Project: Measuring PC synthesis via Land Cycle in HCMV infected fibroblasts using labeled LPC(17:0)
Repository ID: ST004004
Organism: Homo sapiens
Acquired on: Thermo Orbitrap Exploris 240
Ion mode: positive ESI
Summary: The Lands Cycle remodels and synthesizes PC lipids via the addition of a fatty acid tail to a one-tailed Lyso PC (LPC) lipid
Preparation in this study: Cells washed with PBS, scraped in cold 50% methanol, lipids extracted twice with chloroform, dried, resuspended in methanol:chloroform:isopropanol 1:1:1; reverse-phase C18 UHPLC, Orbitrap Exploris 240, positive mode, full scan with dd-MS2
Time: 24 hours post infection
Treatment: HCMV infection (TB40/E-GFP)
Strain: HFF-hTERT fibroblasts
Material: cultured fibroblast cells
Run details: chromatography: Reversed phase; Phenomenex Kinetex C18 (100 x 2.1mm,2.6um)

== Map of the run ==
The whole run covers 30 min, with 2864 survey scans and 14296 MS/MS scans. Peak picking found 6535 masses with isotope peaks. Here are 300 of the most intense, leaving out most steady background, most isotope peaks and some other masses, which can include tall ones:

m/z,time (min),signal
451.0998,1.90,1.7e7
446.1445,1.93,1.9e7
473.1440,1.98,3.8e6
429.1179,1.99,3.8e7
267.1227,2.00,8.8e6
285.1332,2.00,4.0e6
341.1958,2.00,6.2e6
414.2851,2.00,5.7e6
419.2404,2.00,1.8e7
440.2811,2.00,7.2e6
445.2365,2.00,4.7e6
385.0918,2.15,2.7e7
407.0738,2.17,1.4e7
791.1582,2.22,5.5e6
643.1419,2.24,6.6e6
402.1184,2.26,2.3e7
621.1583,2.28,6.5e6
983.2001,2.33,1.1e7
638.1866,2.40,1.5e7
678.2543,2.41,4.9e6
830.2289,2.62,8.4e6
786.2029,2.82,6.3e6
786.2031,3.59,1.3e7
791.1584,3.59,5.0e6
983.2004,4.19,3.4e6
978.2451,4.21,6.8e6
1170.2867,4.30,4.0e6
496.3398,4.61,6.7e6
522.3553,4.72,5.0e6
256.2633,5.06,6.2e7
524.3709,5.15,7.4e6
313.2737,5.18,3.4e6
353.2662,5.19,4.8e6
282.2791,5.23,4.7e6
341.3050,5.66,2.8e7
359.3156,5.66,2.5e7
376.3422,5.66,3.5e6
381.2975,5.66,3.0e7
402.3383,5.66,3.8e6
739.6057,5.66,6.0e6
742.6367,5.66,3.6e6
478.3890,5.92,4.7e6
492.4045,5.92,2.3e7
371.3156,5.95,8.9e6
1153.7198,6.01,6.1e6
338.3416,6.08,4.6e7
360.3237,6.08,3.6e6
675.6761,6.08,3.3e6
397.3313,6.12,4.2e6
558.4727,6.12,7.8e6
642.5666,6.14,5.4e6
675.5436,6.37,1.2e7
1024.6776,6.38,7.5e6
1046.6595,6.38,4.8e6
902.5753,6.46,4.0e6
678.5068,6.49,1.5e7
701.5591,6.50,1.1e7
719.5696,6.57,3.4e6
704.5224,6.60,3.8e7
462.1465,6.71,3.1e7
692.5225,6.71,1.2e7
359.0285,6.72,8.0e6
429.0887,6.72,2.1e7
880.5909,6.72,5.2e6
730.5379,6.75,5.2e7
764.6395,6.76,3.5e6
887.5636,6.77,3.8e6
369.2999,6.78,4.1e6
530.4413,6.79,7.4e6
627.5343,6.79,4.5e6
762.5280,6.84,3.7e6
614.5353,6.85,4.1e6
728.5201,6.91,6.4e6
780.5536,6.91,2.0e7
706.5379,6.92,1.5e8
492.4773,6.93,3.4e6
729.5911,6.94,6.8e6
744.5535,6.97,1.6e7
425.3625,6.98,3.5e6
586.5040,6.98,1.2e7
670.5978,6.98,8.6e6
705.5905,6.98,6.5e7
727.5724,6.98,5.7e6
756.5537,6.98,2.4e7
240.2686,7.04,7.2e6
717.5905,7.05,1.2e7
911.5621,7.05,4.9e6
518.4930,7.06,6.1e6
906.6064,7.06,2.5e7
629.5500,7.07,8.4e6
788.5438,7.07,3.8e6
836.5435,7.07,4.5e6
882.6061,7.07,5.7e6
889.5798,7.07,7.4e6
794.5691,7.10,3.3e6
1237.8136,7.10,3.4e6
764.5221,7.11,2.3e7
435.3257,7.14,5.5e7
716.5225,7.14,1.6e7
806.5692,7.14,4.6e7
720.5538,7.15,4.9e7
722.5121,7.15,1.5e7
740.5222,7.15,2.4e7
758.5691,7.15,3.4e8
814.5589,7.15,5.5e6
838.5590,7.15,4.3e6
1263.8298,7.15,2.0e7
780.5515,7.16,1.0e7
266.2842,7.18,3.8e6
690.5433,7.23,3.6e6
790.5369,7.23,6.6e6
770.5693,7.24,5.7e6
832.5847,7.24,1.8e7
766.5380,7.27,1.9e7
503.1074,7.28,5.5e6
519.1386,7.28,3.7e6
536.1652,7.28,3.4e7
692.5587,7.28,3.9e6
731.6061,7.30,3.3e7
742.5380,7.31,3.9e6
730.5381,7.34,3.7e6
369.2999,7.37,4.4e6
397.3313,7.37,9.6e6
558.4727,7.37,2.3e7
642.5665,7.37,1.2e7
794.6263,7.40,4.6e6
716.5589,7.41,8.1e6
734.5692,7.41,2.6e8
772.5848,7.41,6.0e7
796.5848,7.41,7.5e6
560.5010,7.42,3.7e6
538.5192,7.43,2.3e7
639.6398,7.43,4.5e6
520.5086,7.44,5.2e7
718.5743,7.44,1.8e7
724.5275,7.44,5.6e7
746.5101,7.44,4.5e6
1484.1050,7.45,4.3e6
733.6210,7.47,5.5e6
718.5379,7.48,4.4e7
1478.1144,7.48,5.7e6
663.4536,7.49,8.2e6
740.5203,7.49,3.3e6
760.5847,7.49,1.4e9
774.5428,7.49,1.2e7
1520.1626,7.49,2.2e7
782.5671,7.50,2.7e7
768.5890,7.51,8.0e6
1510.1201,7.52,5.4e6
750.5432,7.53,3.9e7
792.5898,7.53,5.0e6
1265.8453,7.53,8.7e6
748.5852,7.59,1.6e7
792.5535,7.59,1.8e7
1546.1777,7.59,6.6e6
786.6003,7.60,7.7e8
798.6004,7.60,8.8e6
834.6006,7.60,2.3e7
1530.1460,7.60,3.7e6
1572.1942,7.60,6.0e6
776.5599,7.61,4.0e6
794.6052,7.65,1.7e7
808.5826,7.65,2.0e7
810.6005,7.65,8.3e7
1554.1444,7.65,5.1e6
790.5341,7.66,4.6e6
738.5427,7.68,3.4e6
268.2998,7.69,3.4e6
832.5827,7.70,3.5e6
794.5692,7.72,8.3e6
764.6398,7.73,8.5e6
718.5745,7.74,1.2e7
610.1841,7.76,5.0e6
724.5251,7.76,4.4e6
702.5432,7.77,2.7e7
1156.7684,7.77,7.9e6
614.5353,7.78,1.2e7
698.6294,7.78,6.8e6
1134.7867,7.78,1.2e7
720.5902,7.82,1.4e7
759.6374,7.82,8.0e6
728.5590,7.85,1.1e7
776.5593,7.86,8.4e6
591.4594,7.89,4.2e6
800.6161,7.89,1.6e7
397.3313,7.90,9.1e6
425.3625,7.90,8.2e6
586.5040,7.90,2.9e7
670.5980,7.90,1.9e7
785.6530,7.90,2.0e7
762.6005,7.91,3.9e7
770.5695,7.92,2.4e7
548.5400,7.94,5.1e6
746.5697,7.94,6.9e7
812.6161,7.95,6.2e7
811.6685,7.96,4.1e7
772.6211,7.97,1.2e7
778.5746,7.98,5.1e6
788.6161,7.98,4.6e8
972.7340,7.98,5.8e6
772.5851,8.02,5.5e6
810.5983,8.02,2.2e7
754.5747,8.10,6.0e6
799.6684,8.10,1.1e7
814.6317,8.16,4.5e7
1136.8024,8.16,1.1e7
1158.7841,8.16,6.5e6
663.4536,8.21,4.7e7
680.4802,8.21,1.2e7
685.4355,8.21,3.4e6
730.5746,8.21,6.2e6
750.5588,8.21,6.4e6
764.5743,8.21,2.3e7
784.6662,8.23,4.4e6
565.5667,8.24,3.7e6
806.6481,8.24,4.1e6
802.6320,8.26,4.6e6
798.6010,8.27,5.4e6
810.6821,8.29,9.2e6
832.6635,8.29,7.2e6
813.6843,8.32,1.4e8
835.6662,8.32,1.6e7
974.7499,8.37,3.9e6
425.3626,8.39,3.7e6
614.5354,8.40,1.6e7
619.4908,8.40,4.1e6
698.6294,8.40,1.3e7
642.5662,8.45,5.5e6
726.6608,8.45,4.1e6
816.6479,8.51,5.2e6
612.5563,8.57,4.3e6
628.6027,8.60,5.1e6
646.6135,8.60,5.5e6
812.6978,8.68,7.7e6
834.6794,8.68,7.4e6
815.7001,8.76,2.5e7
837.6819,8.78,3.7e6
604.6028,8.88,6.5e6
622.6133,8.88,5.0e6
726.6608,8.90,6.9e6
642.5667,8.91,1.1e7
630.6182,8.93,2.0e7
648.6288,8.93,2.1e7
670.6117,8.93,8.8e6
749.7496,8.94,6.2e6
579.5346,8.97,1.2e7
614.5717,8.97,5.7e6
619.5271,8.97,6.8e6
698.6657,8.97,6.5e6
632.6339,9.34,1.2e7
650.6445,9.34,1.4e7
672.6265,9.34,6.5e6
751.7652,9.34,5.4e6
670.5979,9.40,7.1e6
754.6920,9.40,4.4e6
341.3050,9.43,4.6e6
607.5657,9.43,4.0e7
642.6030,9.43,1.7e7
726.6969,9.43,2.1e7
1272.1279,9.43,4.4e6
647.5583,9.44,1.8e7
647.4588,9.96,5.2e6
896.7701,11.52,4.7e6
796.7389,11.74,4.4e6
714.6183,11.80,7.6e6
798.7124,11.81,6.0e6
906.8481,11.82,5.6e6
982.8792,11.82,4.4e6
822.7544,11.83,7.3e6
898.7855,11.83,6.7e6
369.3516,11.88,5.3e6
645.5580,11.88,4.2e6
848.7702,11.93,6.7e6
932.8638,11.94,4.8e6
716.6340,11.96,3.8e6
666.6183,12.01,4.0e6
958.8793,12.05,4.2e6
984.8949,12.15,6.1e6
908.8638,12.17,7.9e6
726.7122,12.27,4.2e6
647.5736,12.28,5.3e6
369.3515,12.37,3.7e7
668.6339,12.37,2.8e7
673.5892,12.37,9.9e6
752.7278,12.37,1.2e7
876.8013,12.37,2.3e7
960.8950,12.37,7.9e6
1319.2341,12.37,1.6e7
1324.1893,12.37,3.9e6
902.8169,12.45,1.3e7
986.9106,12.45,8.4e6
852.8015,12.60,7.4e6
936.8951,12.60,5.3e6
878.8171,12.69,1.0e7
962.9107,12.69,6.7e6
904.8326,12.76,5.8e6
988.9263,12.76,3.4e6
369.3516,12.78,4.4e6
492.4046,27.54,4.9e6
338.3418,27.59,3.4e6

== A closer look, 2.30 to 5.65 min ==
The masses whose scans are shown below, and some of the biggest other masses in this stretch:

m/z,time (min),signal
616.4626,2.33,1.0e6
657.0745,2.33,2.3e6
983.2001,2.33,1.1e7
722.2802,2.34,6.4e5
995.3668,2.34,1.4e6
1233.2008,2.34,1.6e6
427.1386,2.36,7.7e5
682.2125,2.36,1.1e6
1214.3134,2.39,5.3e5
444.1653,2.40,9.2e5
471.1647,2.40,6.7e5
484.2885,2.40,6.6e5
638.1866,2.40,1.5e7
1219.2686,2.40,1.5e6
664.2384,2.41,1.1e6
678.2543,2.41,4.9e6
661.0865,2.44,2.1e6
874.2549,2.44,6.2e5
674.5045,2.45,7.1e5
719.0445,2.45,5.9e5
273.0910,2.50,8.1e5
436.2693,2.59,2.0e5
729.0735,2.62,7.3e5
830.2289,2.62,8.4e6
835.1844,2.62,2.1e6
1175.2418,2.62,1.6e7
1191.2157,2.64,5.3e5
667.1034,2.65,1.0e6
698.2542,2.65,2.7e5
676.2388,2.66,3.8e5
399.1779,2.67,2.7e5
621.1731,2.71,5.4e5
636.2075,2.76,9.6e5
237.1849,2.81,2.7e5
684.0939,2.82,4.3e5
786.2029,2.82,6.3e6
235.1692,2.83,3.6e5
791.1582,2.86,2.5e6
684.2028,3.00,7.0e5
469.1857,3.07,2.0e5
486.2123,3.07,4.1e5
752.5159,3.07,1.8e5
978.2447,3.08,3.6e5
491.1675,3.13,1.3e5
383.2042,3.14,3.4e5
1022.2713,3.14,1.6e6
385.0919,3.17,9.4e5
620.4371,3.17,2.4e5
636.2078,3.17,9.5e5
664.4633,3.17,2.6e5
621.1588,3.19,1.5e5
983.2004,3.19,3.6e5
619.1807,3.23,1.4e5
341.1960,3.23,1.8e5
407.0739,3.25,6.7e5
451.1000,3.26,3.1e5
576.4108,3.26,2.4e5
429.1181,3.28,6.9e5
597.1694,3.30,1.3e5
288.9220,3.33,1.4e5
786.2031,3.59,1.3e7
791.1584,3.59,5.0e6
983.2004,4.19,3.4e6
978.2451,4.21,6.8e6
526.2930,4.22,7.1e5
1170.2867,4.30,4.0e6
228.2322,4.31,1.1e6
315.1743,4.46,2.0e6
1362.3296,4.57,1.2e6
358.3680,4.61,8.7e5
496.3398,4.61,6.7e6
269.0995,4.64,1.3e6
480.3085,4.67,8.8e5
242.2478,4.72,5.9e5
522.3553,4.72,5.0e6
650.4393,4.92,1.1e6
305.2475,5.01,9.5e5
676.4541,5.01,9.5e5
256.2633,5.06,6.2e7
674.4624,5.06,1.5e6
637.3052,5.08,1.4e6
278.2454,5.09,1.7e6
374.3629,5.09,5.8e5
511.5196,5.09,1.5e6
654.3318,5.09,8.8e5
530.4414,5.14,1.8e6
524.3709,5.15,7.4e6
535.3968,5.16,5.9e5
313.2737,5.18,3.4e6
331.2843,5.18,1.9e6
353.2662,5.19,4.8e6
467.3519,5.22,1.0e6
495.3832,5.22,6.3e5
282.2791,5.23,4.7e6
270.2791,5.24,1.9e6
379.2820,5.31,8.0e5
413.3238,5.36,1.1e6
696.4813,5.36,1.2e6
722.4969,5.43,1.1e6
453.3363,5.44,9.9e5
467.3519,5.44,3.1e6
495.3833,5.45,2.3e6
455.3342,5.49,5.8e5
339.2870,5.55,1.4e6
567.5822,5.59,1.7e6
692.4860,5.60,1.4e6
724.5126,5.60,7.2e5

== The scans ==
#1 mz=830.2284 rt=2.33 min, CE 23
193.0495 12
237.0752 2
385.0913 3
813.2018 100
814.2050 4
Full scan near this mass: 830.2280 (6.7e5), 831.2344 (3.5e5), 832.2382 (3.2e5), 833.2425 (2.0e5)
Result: [M+NH4]+ of C42H36O17; best candidate, uncertain: O=C1OCCOCCOC(=O)c2ccc(cc2)C(=O)OCCOC(=O)c2ccc(cc2)C(=O)OCCOC(=O)c2ccc(cc2)C(=O)OCCOC(=O)c2ccc1cc2. (p = 0.54).
Chance of each structure for C42H36O17 [M+NH4]+:
O=C1OCCOCCOC(=O)c2ccc(cc2)C(=O)OCCOC(=O)c2ccc(cc2)C(=O)OCCOC(=O)c2ccc(cc2)C(=O)OCCOC(=O)c2ccc1cc2: 0.54
not listed: 0.46
Peak formulas, by exact mass:
813.2018 C42H37O17+ (NH3 lost)
193.0495 C10H9O4+

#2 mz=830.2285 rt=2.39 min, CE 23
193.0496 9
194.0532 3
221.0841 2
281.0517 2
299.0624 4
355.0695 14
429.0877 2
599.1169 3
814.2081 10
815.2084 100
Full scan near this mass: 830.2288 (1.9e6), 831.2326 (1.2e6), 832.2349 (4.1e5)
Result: Ion formula probably C42H40NO17+. This ion alone may not settle the call.

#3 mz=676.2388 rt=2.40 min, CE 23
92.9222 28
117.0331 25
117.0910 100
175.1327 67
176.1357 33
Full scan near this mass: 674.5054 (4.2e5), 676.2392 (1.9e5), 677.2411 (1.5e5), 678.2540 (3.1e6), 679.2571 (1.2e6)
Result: Not annotated.

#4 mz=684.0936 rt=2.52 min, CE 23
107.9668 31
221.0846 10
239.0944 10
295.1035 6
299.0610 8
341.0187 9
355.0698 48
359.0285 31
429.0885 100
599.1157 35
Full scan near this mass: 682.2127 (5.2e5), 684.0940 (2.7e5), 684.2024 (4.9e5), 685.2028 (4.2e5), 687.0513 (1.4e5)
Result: Likely siloxane background ion. (p = 0.95) The spectrum may be mixed.

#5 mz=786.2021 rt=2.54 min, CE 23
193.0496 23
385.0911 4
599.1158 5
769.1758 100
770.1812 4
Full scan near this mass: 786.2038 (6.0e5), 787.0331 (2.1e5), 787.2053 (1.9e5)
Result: [M+NH4]+ of C40H32O16, probably O=C1OCCOC(=O)c2ccc(cc2)C(=O)OCCOC(=O)c2ccc(cc2)C(=O)OCCOC(=O)c2ccc(cc2)C(=O)OCCOC(=O)c2ccc1cc2. (p = 0.72).
Chance of each structure for C40H32O16 [M+NH4]+:
O=C1OCCOC(=O)c2ccc(cc2)C(=O)OCCOC(=O)c2ccc(cc2)C(=O)OCCOC(=O)c2ccc(cc2)C(=O)OCCOC(=O)c2ccc1cc2: 0.72
not listed: 0.28
Peak formulas, by exact mass:
769.1758 C40H33O16+ (NH3 lost)
193.0496 C10H9O4+

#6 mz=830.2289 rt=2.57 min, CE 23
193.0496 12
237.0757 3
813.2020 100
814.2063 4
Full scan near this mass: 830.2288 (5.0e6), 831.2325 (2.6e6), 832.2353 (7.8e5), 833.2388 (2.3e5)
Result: [M+NH4]+ of C42H36O17; best candidate, uncertain: O=C1OCCOCCOC(=O)c2ccc(cc2)C(=O)OCCOC(=O)c2ccc(cc2)C(=O)OCCOC(=O)c2ccc(cc2)C(=O)OCCOC(=O)c2ccc1cc2. (p = 0.54).
Chance of each structure for C42H36O17 [M+NH4]+:
O=C1OCCOCCOC(=O)c2ccc(cc2)C(=O)OCCOC(=O)c2ccc(cc2)C(=O)OCCOC(=O)c2ccc(cc2)C(=O)OCCOC(=O)c2ccc1cc2: 0.54
not listed: 0.46
Peak formulas, by exact mass:
813.2020 C42H37O17+ (NH3 lost)
193.0496 C10H9O4+

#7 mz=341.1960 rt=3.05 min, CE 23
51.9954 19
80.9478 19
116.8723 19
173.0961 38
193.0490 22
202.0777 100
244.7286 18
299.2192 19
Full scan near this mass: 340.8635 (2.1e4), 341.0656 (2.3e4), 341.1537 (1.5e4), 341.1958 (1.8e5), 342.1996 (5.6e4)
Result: Ion formula probably C18H29O6+. This ion alone may not settle the call.

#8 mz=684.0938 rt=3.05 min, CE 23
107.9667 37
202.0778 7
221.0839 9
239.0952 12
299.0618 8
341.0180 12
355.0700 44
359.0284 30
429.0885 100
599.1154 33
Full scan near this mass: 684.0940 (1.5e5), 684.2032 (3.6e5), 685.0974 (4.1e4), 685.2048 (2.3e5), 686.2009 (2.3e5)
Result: Likely siloxane background ion. (p = 0.95) The spectrum may be mixed.

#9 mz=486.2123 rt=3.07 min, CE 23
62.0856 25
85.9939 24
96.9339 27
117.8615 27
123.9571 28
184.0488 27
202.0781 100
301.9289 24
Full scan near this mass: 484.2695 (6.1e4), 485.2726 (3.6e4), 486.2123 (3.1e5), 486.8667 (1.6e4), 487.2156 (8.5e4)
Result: Ion formula probably C26H32NO8+. This ion alone may not settle the call. Much of the strong signal is not assigned to this ion.

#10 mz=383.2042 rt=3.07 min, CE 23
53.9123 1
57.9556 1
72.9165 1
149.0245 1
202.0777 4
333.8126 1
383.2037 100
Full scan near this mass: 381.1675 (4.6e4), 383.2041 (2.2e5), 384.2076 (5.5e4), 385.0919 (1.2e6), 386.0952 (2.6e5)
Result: Ion formula probably C18H32NaO7+. This scan alone may not settle the call.

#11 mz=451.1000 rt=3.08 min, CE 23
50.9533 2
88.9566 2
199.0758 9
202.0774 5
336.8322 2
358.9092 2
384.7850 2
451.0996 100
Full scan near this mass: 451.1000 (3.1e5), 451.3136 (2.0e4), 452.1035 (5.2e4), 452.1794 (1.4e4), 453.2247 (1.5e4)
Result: Ranked ion formulas (unconfirmed): C22H20NaO9+, score 0.13.

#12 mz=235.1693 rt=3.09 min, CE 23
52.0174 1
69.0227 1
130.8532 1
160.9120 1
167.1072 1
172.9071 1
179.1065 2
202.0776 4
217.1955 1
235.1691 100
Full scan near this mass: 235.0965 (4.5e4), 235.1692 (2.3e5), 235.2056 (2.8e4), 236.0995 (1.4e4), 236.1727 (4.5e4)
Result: Ion formula probably C15H23O2+. This scan alone may not settle the call.

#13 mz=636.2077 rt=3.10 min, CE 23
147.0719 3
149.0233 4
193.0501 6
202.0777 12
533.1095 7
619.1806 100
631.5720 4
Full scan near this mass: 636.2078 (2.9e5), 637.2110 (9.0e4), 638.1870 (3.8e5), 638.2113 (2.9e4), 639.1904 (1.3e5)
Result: Ion formula probably C33H34NO12+. (p = 0.66).
Peak formulas, by exact mass:
619.1806 C33H31O12+ (NH3 lost)
202.0777 C16H10+•
193.0501 C10H9O4+
149.0233 C8H5O3+

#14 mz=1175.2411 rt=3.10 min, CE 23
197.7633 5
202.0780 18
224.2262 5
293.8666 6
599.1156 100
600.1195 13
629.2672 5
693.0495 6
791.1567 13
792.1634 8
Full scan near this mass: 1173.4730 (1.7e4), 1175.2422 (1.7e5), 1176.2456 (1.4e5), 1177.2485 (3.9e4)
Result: Ion formula probably C60H48NaO24+. Much of the strong signal is not assigned to this ion.

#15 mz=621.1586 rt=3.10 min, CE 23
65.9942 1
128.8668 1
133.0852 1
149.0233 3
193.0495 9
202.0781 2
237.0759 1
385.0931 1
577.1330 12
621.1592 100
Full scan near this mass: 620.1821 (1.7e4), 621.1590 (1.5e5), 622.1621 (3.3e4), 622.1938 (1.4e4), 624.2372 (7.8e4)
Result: Ranked ion formulas (unconfirmed): C32H29O13+, score 0.09.

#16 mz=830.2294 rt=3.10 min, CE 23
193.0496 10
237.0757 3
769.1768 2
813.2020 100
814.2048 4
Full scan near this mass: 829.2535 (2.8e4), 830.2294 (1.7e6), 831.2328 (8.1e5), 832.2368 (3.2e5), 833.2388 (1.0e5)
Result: [M+NH4]+ of C42H36O17; best candidate, uncertain: O=C1OCCOCCOC(=O)c2ccc(cc2)C(=O)OCCOC(=O)c2ccc(cc2)C(=O)OCCOC(=O)c2ccc(cc2)C(=O)OCCOC(=O)c2ccc1cc2. (p = 0.54).
Chance of each structure for C42H36O17 [M+NH4]+:
O=C1OCCOCCOC(=O)c2ccc(cc2)C(=O)OCCOC(=O)c2ccc(cc2)C(=O)OCCOC(=O)c2ccc(cc2)C(=O)OCCOC(=O)c2ccc1cc2: 0.54
not listed: 0.46
Peak formulas, by exact mass:
813.2020 C42H37O17+ (NH3 lost)
193.0496 C10H9O4+

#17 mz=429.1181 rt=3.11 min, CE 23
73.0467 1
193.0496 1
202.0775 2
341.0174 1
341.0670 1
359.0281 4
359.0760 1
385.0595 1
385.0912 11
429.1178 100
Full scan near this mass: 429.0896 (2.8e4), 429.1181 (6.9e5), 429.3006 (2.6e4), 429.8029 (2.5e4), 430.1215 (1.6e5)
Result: Likely siloxane background ion. This scan alone may not settle the call. (p = 0.93)

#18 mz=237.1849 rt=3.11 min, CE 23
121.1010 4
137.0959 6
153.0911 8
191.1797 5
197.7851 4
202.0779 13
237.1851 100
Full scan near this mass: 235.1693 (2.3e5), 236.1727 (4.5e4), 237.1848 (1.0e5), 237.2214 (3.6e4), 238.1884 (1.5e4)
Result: Ion formula probably C15H25O2+. (p = 0.84).
Chance of each structure for C15H24O2 [M+H]+:
1-O-Hexyl-2,3,5-trimethylhydroquinone, CCCCCCOc1cc(C)c(O)c(C)c1C: 0.15
not listed: 0.85
Peak formulas, by exact mass:
237.1851 C15H25O2+ precursor
191.1797 C14H23+ (CH2O2 lost)
153.0911 C9H13O2+ (C6H12 lost)
137.0959 C9H13O+ (C6H12O lost)
121.1010 C9H13+ (C6H12O2 lost)

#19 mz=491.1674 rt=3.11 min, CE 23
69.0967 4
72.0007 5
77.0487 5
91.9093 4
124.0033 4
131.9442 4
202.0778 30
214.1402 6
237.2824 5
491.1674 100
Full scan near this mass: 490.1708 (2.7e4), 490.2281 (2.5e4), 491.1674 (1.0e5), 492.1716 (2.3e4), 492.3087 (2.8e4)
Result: Ion formula probably C26H28NaO8+. This ion alone may not settle the call.

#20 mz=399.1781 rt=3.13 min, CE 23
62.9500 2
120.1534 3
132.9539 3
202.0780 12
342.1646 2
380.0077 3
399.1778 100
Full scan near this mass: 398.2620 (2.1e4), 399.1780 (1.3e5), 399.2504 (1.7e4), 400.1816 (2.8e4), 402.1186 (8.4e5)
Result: Ion formula probably C18H32KO7+. This ion alone may not settle the call.

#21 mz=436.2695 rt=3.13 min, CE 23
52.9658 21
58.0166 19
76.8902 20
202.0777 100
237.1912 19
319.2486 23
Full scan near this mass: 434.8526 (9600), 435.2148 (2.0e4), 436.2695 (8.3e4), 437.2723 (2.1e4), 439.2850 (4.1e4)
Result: Ion formula probably C24H38NO6+. This ion alone may not settle the call.

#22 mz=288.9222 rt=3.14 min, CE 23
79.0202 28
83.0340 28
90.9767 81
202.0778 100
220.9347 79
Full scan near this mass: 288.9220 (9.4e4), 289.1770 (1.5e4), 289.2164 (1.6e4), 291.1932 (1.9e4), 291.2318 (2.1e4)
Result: Likely inorganic or metal-containing ion. This scan alone may not settle the call. (p = 0.78)

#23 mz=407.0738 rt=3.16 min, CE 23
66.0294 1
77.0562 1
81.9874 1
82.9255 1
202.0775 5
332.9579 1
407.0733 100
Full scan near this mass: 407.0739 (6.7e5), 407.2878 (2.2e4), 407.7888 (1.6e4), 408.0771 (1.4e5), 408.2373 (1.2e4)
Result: Ion formula probably C20H16NaO8+. This ion alone may not settle the call.

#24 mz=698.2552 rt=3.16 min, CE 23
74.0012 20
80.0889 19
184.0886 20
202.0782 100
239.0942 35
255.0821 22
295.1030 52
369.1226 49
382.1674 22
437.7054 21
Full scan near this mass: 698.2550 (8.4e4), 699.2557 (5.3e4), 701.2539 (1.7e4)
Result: Ranked ion formulas (unconfirmed): C34H40N3O13+, score 0.13.

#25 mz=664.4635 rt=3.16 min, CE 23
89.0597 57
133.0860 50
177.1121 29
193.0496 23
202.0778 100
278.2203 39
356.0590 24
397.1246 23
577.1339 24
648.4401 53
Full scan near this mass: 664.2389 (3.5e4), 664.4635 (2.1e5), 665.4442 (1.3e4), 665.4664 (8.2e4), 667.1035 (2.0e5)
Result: Likely formula C34H62O11 ([M+NH4]+, ion C34H66NO11+). This scan alone may not settle the call. (p = 0.88).
Chance of each structure for C34H62O11 [M+NH4]+:
Oxtoxynol-10, CC(C)(C)CC(C)(C)c1ccc(OCCOCCOCCOCCOCCOCCOCCOCCOCCOCCO)cc1: 0.40
CCCCCC(C)(C)c1ccc(OCCOCCOCCOCCOCCOCCOCCOCCOCCOCCO)cc1: 0.03
not listed: 0.57
Peak formulas, by exact mass:
202.0778 C16H10+•
193.0496 C10H9O4+
177.1121 C8H17O4+
133.0860 C6H13O3+
89.0597 C4H9O2+

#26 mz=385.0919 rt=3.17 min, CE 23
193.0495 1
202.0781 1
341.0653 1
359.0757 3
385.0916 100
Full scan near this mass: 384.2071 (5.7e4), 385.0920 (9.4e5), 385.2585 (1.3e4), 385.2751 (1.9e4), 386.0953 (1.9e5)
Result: [M+H]+ of C20H16O8; best candidate, uncertain: O=C1OCCOC(=O)c2ccc(cc2)C(=O)OCCOC(=O)c2ccc1cc2. This scan alone may not settle the call. (p = 0.57).
Chance of each structure for C20H16O8 [M+H]+:
O=C1OCCOC(=O)c2ccc(cc2)C(=O)OCCOC(=O)c2ccc1cc2: 0.57
O=C1OCCOC(=O)c2cccc(c2)C(=O)OCCOC(=O)c2cccc1c2: 0.03
not listed: 0.40
Peak formulas, by exact mass:
385.0916 C20H17O8+ precursor
359.0757 C18H15O8+ (C2H2 lost)
341.0653 C18H13O7+ (C2H4O lost)
202.0781 C16H10+•
193.0495 C10H9O4+ (C10H8O4 lost)

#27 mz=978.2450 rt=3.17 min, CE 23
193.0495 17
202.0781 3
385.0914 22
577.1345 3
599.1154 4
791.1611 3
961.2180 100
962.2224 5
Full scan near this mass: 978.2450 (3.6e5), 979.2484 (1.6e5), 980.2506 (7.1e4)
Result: [M+NH4]+ of C50H40O20, probably O=C1OCCOC(=O)c2ccc(cc2)C(=O)OCCOC(=O)c2ccc(cc2)C(=O)OCCOC(=O)c2ccc(cc2)C(=O)OCCOC(=O)c2ccc(cc2)C(=O)OCCOC(=O)c2ccc1cc2. (p = 0.80).
Chance of each structure for C50H40O20 [M+NH4]+:
O=C1OCCOC(=O)c2ccc(cc2)C(=O)OCCOC(=O)c2ccc(cc2)C(=O)OCCOC(=O)c2ccc(cc2)C(=O)OCCOC(=O)c2ccc(cc2)C(=O)OCCOC(=O)c2ccc1cc2: 0.80
not listed: 0.20
Peak formulas, by exact mass:
961.2180 C50H41O20+ (NH3 lost)
385.0914 C20H17O8+
193.0495 C10H9O4+

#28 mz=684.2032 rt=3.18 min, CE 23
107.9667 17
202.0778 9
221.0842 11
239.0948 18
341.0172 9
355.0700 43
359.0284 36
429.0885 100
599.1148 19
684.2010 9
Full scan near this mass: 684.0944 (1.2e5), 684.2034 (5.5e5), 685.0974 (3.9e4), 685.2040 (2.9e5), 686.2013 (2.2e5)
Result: Likely siloxane background ion. (p = 0.95)

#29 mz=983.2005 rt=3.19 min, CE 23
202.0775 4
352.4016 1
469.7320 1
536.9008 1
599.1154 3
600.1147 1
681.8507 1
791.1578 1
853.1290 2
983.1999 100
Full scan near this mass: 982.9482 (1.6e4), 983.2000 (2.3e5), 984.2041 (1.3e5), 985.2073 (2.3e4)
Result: The ion is C50H40NaO20+. This ion alone may not settle the call.

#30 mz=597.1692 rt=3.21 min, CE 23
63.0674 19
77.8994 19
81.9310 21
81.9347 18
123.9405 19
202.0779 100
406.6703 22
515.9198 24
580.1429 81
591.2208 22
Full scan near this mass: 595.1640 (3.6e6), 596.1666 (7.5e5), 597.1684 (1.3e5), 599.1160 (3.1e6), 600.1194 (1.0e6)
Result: Ranked ion formulas (unconfirmed): C33H29N2O7S+, score 0.36; C27H30N2NaO12+, score 0.19. Losses from the precursor: NH3 to 580.1429.

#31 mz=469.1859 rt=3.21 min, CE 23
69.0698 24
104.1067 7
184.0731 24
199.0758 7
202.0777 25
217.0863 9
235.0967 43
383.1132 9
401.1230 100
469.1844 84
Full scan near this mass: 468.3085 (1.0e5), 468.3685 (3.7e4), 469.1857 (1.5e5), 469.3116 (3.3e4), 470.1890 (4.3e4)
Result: Appears at about the same time as scan 19, and the two masses fit one molecule, C26H28O8, as [M+Na]+ there and [M+H]+ here. The ion is then C26H29O8+.
Chance of each structure for C26H28O8 [M+H]+:
CC1(C)COC(=O)c2ccc(cc2)C(=O)OCC(C)(C)COC(=O)c2ccc(cc2)C(=O)OC1: 0.10
not listed: 0.90
Peak formulas, by exact mass:
469.1844 C26H29O8+ precursor
401.1230 C21H21O8+ (C5H8 lost)
383.1132 C21H19O7+ (C5H10O lost)
235.0967 C13H15O4+
217.0863 C13H13O3+
202.0777 C16H10+•
199.0758 C13H11O2+
69.0698 C5H9+

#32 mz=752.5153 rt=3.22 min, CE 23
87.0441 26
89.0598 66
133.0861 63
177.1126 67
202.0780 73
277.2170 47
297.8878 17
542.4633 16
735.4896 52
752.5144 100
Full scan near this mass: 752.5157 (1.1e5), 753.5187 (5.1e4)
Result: [M+NH4]+ of C38H70O13; best candidate, uncertain: CC(C)(C)CC(C)(C)c1ccc(OCCOCCOCCOCCOCCOCCOCCOCCOCCOCCOCCOCCO)cc1. (p = 0.65). Likely class: Benzene and substituted derivatives.
Chance of each structure for C38H70O13 [M+NH4]+:
CC(C)(C)CC(C)(C)c1ccc(OCCOCCOCCOCCOCCOCCOCCOCCOCCOCCOCCOCCO)cc1: 0.65
CCCCCCCCc1ccc(OCCOCCOCCOCCOCCOCCOCCOCCOCCOCCOCCOCCO)cc1: 0.04
not listed: 0.31
Peak formulas, by exact mass:
752.5144 C38H74NO13+ precursor
735.4896 C38H71O13+ (NH3 lost)
277.2170 C18H29O2+
202.0780 C16H10+•
177.1126 C8H17O4+
133.0861 C6H13O3+
89.0598 C4H9O2+
87.0441 C4H7O2+

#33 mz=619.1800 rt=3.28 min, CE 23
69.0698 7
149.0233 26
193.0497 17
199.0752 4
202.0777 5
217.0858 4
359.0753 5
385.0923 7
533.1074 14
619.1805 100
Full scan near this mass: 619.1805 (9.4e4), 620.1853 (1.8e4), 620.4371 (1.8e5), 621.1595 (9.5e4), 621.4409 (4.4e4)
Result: Appears at about the same time as scan 13, which has this ion among its fragments, so it may be a piece broken off in the ion source. Without that clue: Ranked ion formulas (unconfirmed): C33H31O12+, score 0.23.

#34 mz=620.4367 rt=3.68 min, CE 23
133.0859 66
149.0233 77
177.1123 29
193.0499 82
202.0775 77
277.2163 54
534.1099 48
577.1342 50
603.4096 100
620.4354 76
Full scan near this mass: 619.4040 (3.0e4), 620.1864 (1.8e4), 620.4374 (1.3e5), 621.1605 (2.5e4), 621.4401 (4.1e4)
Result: Likely formula C32H58O10 ([M+NH4]+, ion C32H62NO10+). (p = 0.94).
Chance of each structure for C32H58O10 [M+NH4]+:
Igepal CA, CC(C)(C)CC(C)(C)c1ccc(OCCOCCOCCOCCOCCOCCOCCOCCOCCO)cc1: 0.49
CCCCCCCCc1ccc(OCCOCCOCCOCCOCCOCCOCCOCCOCCO)cc1: 0.13
not listed: 0.38
Peak formulas, by exact mass:
620.4354 C32H62NO10+ precursor
603.4096 C32H59O10+ (NH3 lost)
277.2163 C18H29O2+
202.0775 C16H10+•
193.0499 C10H9O4+
177.1123 C8H17O4+
149.0233 C8H5O3+
133.0859 C6H13O3+

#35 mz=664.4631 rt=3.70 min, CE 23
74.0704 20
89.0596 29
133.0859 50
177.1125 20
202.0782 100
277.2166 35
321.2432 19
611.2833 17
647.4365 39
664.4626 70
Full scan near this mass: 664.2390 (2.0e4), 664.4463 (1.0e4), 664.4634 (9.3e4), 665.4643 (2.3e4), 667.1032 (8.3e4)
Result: Likely formula C34H62O11 ([M+NH4]+, ion C34H66NO11+). (p = 0.92). Likely class: Benzene and substituted derivatives.
Chance of each structure for C34H62O11 [M+NH4]+:
Oxtoxynol-10, CC(C)(C)CC(C)(C)c1ccc(OCCOCCOCCOCCOCCOCCOCCOCCOCCOCCO)cc1: 0.50
CCCCCC(C)(C)c1ccc(OCCOCCOCCOCCOCCOCCOCCOCCOCCOCCO)cc1: 0.04
not listed: 0.46
Peak formulas, by exact mass:
664.4626 C34H66NO11+ precursor
647.4365 C34H63O11+ (NH3 lost)
321.2432 C20H33O3+
277.2166 C18H29O2+
202.0782 C16H10+•
177.1125 C8H17O4+
133.0859 C6H13O3+
89.0596 C4H9O2+

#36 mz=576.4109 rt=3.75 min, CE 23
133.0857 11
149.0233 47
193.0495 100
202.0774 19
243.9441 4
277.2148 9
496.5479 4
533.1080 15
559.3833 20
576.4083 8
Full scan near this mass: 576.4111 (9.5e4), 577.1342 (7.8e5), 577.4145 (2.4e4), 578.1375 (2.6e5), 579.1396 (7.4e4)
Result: Likely formula C30H54O9 ([M+NH4]+, ion C30H58NO9+). (p = 0.96). Likely class: Benzene and substituted derivatives.
Chance of each structure for C30H54O9 [M+NH4]+:
Anapoe-X-114, CC(C)(C)CC(C)(C)c1ccc(OCCOCCOCCOCCOCCOCCOCCOCCO)cc1: 0.48
CCCCCCCCc1ccc(OCCOCCOCCOCCOCCOCCOCCOCCO)cc1: 0.04
not listed: 0.48
Peak formulas, by exact mass:
576.4083 C30H58NO9+ precursor
559.3833 C30H55O9+ (NH3 lost)
202.0774 C16H10+•
193.0495 C10H9O4+
149.0233 C8H5O3+
133.0857 C6H13O3+

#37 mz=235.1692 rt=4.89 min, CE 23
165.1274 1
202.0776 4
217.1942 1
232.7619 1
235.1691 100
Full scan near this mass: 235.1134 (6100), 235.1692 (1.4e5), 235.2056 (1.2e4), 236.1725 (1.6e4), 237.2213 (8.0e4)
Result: Ion formula probably C15H23O2+. This scan alone may not settle the call.

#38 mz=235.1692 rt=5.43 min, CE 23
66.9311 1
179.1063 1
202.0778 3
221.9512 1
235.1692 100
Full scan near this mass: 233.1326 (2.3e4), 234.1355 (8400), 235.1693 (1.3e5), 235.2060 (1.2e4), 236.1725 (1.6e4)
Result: Ion formula probably C15H23O2+. Possibly formed in the source.

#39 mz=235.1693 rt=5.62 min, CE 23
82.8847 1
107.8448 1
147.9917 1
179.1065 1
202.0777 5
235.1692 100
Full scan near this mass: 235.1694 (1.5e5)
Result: Ion formula probably C15H23O2+.

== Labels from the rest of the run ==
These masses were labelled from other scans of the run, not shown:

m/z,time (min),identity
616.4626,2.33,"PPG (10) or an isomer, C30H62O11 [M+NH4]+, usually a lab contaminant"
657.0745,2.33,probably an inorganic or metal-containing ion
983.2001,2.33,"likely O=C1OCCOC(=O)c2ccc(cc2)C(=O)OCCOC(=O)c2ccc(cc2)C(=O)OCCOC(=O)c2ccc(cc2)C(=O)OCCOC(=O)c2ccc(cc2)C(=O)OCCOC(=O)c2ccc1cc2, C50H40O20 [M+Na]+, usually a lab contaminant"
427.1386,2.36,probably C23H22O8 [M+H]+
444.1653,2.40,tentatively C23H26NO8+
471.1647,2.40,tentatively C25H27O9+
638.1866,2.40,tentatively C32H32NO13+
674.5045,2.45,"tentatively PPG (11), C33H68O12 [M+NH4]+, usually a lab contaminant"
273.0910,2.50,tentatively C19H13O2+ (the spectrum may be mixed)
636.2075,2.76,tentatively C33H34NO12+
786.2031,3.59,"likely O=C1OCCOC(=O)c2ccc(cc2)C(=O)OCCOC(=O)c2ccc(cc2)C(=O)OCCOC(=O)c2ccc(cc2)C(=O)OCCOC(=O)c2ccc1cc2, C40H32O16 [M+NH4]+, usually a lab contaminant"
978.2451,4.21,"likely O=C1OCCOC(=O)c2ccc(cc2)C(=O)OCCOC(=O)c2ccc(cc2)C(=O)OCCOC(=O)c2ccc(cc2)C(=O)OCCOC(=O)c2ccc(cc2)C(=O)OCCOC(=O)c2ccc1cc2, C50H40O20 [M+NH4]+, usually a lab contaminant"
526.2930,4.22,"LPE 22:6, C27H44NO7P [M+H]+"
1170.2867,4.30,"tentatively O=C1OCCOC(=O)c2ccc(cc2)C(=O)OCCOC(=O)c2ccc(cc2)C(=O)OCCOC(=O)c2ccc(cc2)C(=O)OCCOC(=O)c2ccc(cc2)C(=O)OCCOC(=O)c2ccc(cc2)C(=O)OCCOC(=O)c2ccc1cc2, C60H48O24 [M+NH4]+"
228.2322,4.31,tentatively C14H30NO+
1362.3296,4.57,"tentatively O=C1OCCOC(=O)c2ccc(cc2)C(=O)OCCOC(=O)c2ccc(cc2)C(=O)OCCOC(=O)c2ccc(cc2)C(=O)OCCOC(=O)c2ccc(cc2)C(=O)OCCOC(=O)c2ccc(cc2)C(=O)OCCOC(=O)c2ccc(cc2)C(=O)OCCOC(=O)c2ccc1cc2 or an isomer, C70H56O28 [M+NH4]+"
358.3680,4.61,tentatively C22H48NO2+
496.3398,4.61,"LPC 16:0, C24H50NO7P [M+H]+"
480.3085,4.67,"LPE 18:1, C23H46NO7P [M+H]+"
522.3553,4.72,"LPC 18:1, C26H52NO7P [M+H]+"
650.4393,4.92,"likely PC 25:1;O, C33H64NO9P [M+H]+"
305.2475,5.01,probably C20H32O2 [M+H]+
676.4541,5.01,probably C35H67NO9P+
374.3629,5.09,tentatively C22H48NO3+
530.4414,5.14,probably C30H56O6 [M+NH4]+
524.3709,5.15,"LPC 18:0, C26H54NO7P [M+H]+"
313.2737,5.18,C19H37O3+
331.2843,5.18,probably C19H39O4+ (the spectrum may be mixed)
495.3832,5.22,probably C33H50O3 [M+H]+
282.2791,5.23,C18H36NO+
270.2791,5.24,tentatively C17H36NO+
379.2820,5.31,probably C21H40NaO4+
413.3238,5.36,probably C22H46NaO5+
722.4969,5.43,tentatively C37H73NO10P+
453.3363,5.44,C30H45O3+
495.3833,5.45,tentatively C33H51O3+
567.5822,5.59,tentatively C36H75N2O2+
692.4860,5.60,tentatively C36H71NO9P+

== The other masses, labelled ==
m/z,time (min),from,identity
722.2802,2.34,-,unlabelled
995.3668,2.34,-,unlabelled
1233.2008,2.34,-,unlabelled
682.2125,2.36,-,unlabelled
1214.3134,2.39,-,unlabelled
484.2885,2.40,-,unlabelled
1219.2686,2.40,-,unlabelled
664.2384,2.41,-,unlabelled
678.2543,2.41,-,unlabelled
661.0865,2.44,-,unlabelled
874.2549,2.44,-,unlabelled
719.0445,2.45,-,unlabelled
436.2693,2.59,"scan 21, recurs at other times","tentatively C24H38NO6+ (perhaps background, or a peak's tail)"
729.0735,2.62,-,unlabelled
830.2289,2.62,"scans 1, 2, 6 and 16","tentatively O=C1OCCOCCOC(=O)c2ccc(cc2)C(=O)OCCOC(=O)c2ccc(cc2)C(=O)OCCOC(=O)c2ccc(cc2)C(=O)OCCOC(=O)c2ccc1cc2, C42H36O17 [M+NH4]+, usually a lab contaminant"
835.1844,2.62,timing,"probably [M+Na]+ of the molecule that gives 830.2289 (C42H36O17), usually a lab contaminant"
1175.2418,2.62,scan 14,tentatively C60H48NaO24+ (the spectrum may be mixed)
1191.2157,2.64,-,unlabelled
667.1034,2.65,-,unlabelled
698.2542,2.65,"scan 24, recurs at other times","unlabelled (perhaps background, or a peak's tail)"
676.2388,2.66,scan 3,unlabelled
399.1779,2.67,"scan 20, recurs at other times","tentatively C18H32KO7+ (perhaps background, or a peak's tail)"
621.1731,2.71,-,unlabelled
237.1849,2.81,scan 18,tentatively C15H25O2+
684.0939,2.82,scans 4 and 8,probably a siloxane background ion
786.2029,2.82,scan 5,"likely O=C1OCCOC(=O)c2ccc(cc2)C(=O)OCCOC(=O)c2ccc(cc2)C(=O)OCCOC(=O)c2ccc(cc2)C(=O)OCCOC(=O)c2ccc1cc2, C40H32O16 [M+NH4]+, usually a lab contaminant"
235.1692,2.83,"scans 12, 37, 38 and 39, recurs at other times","tentatively C15H23O2+ (perhaps background, or a peak's tail)"
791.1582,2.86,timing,"probably [M+Na]+ of the molecule that gives 786.2029 (C40H32O16), usually a lab contaminant"
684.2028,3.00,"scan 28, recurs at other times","probably a siloxane background ion (perhaps background, or a peak's tail)"
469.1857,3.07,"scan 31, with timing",probably [M+H]+ of the molecule that gives 491.1675 (tentatively C26H28O8)
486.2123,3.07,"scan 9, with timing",probably [M+NH4]+ of the molecule that gives 491.1675 (tentatively C26H28O8)
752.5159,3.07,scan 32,"tentatively CC(C)(C)CC(C)(C)c1ccc(OCCOCCOCCOCCOCCOCCOCCOCCOCCOCCOCCOCCO)cc1, C38H70O13 [M+NH4]+, usually a lab contaminant"
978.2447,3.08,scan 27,"likely O=C1OCCOC(=O)c2ccc(cc2)C(=O)OCCOC(=O)c2ccc(cc2)C(=O)OCCOC(=O)c2ccc(cc2)C(=O)OCCOC(=O)c2ccc(cc2)C(=O)OCCOC(=O)c2ccc1cc2, C50H40O20 [M+NH4]+, usually a lab contaminant"
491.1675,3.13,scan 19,"tentatively C26H28NaO8+, which with 469.1857 and 486.2123 fits [M+Na]+ of C26H28O8"
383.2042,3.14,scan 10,tentatively C18H32NaO7+
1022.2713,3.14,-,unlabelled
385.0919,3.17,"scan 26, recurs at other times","tentatively O=C1OCCOC(=O)c2ccc(cc2)C(=O)OCCOC(=O)c2ccc1cc2, C20H16O8 [M+H]+, usually a lab contaminant (perhaps background, or a peak's tail)"
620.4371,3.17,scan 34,probably C32H58O10 [M+NH4]+
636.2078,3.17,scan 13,tentatively C33H34NO12+
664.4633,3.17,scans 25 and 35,probably C34H62O11 [M+NH4]+
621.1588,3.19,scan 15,unlabelled
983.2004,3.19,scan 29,probably C50H40NaO20+
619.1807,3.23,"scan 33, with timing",probably an in-source fragment of the molecule that gives 636.2078 (tentatively C33H34NO12+)
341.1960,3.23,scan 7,tentatively C18H29O6+
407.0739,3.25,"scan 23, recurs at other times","tentatively C20H16NaO8+ (perhaps background, or a peak's tail)"
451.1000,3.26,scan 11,unlabelled
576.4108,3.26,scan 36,probably C30H54O9 [M+NH4]+
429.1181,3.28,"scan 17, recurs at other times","probably a siloxane background ion (perhaps background, or a peak's tail)"
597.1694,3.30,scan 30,unlabelled
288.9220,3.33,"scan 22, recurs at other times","probably an inorganic or metal-containing ion (perhaps background, or a peak's tail)"
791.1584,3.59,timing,"probably [M+Na]+ of the molecule that gives 786.2031 (C40H32O16), usually a lab contaminant"
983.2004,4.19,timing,"probably [M+Na]+ of the molecule that gives 978.2451 (C50H40O20), usually a lab contaminant"
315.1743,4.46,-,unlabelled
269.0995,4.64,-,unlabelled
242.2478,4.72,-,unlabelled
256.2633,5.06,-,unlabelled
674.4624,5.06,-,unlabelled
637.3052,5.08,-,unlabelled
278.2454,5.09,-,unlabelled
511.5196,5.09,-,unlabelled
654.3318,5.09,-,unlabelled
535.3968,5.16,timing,probably [M+Na]+ of the molecule that gives 530.4414 (C30H56O6)
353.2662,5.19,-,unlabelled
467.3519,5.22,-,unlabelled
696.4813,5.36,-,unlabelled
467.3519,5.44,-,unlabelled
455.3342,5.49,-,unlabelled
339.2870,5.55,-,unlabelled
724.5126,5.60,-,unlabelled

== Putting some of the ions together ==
- At 2.62 min, 2 masses probably come from one molecule, tentatively O=C1OCCOCCOC(=O)c2ccc(cc2)C(=O)OCCOC(=O)c2ccc(cc2)C(=O)OCCOC(=O)c2ccc(cc2)C(=O)OCCOC(=O)c2ccc1cc2 (C42H36O17), usually a lab contaminant: 830.2289 [M+NH4]+ and 835.1844 [M+Na]+.
- At 2.82 min, 2 masses probably come from one molecule, likely O=C1OCCOC(=O)c2ccc(cc2)C(=O)OCCOC(=O)c2ccc(cc2)C(=O)OCCOC(=O)c2ccc(cc2)C(=O)OCCOC(=O)c2ccc1cc2 (C40H32O16), usually a lab contaminant: 786.2029 [M+NH4]+ and 791.1582 [M+Na]+.
- At 3.13 min, 3 masses probably come from one molecule, C26H28O8: 491.1675 [M+Na]+, 469.1857 [M+H]+ and 486.2123 [M+NH4]+.
- At 3.59 min, 2 masses probably come from one molecule, likely O=C1OCCOC(=O)c2ccc(cc2)C(=O)OCCOC(=O)c2ccc(cc2)C(=O)OCCOC(=O)c2ccc(cc2)C(=O)OCCOC(=O)c2ccc1cc2 (C40H32O16), usually a lab contaminant: 786.2031 [M+NH4]+ and 791.1584 [M+Na]+.
- At 4.21 min, 2 masses probably come from one molecule, likely O=C1OCCOC(=O)c2ccc(cc2)C(=O)OCCOC(=O)c2ccc(cc2)C(=O)OCCOC(=O)c2ccc(cc2)C(=O)OCCOC(=O)c2ccc(cc2)C(=O)OCCOC(=O)c2ccc1cc2 (C50H40O20), usually a lab contaminant: 978.2451 [M+NH4]+ and 983.2004 [M+Na]+.
- At 5.14 min, 2 masses probably come from one molecule, C30H56O6: 530.4414 [M+NH4]+ and 535.3968 [M+Na]+.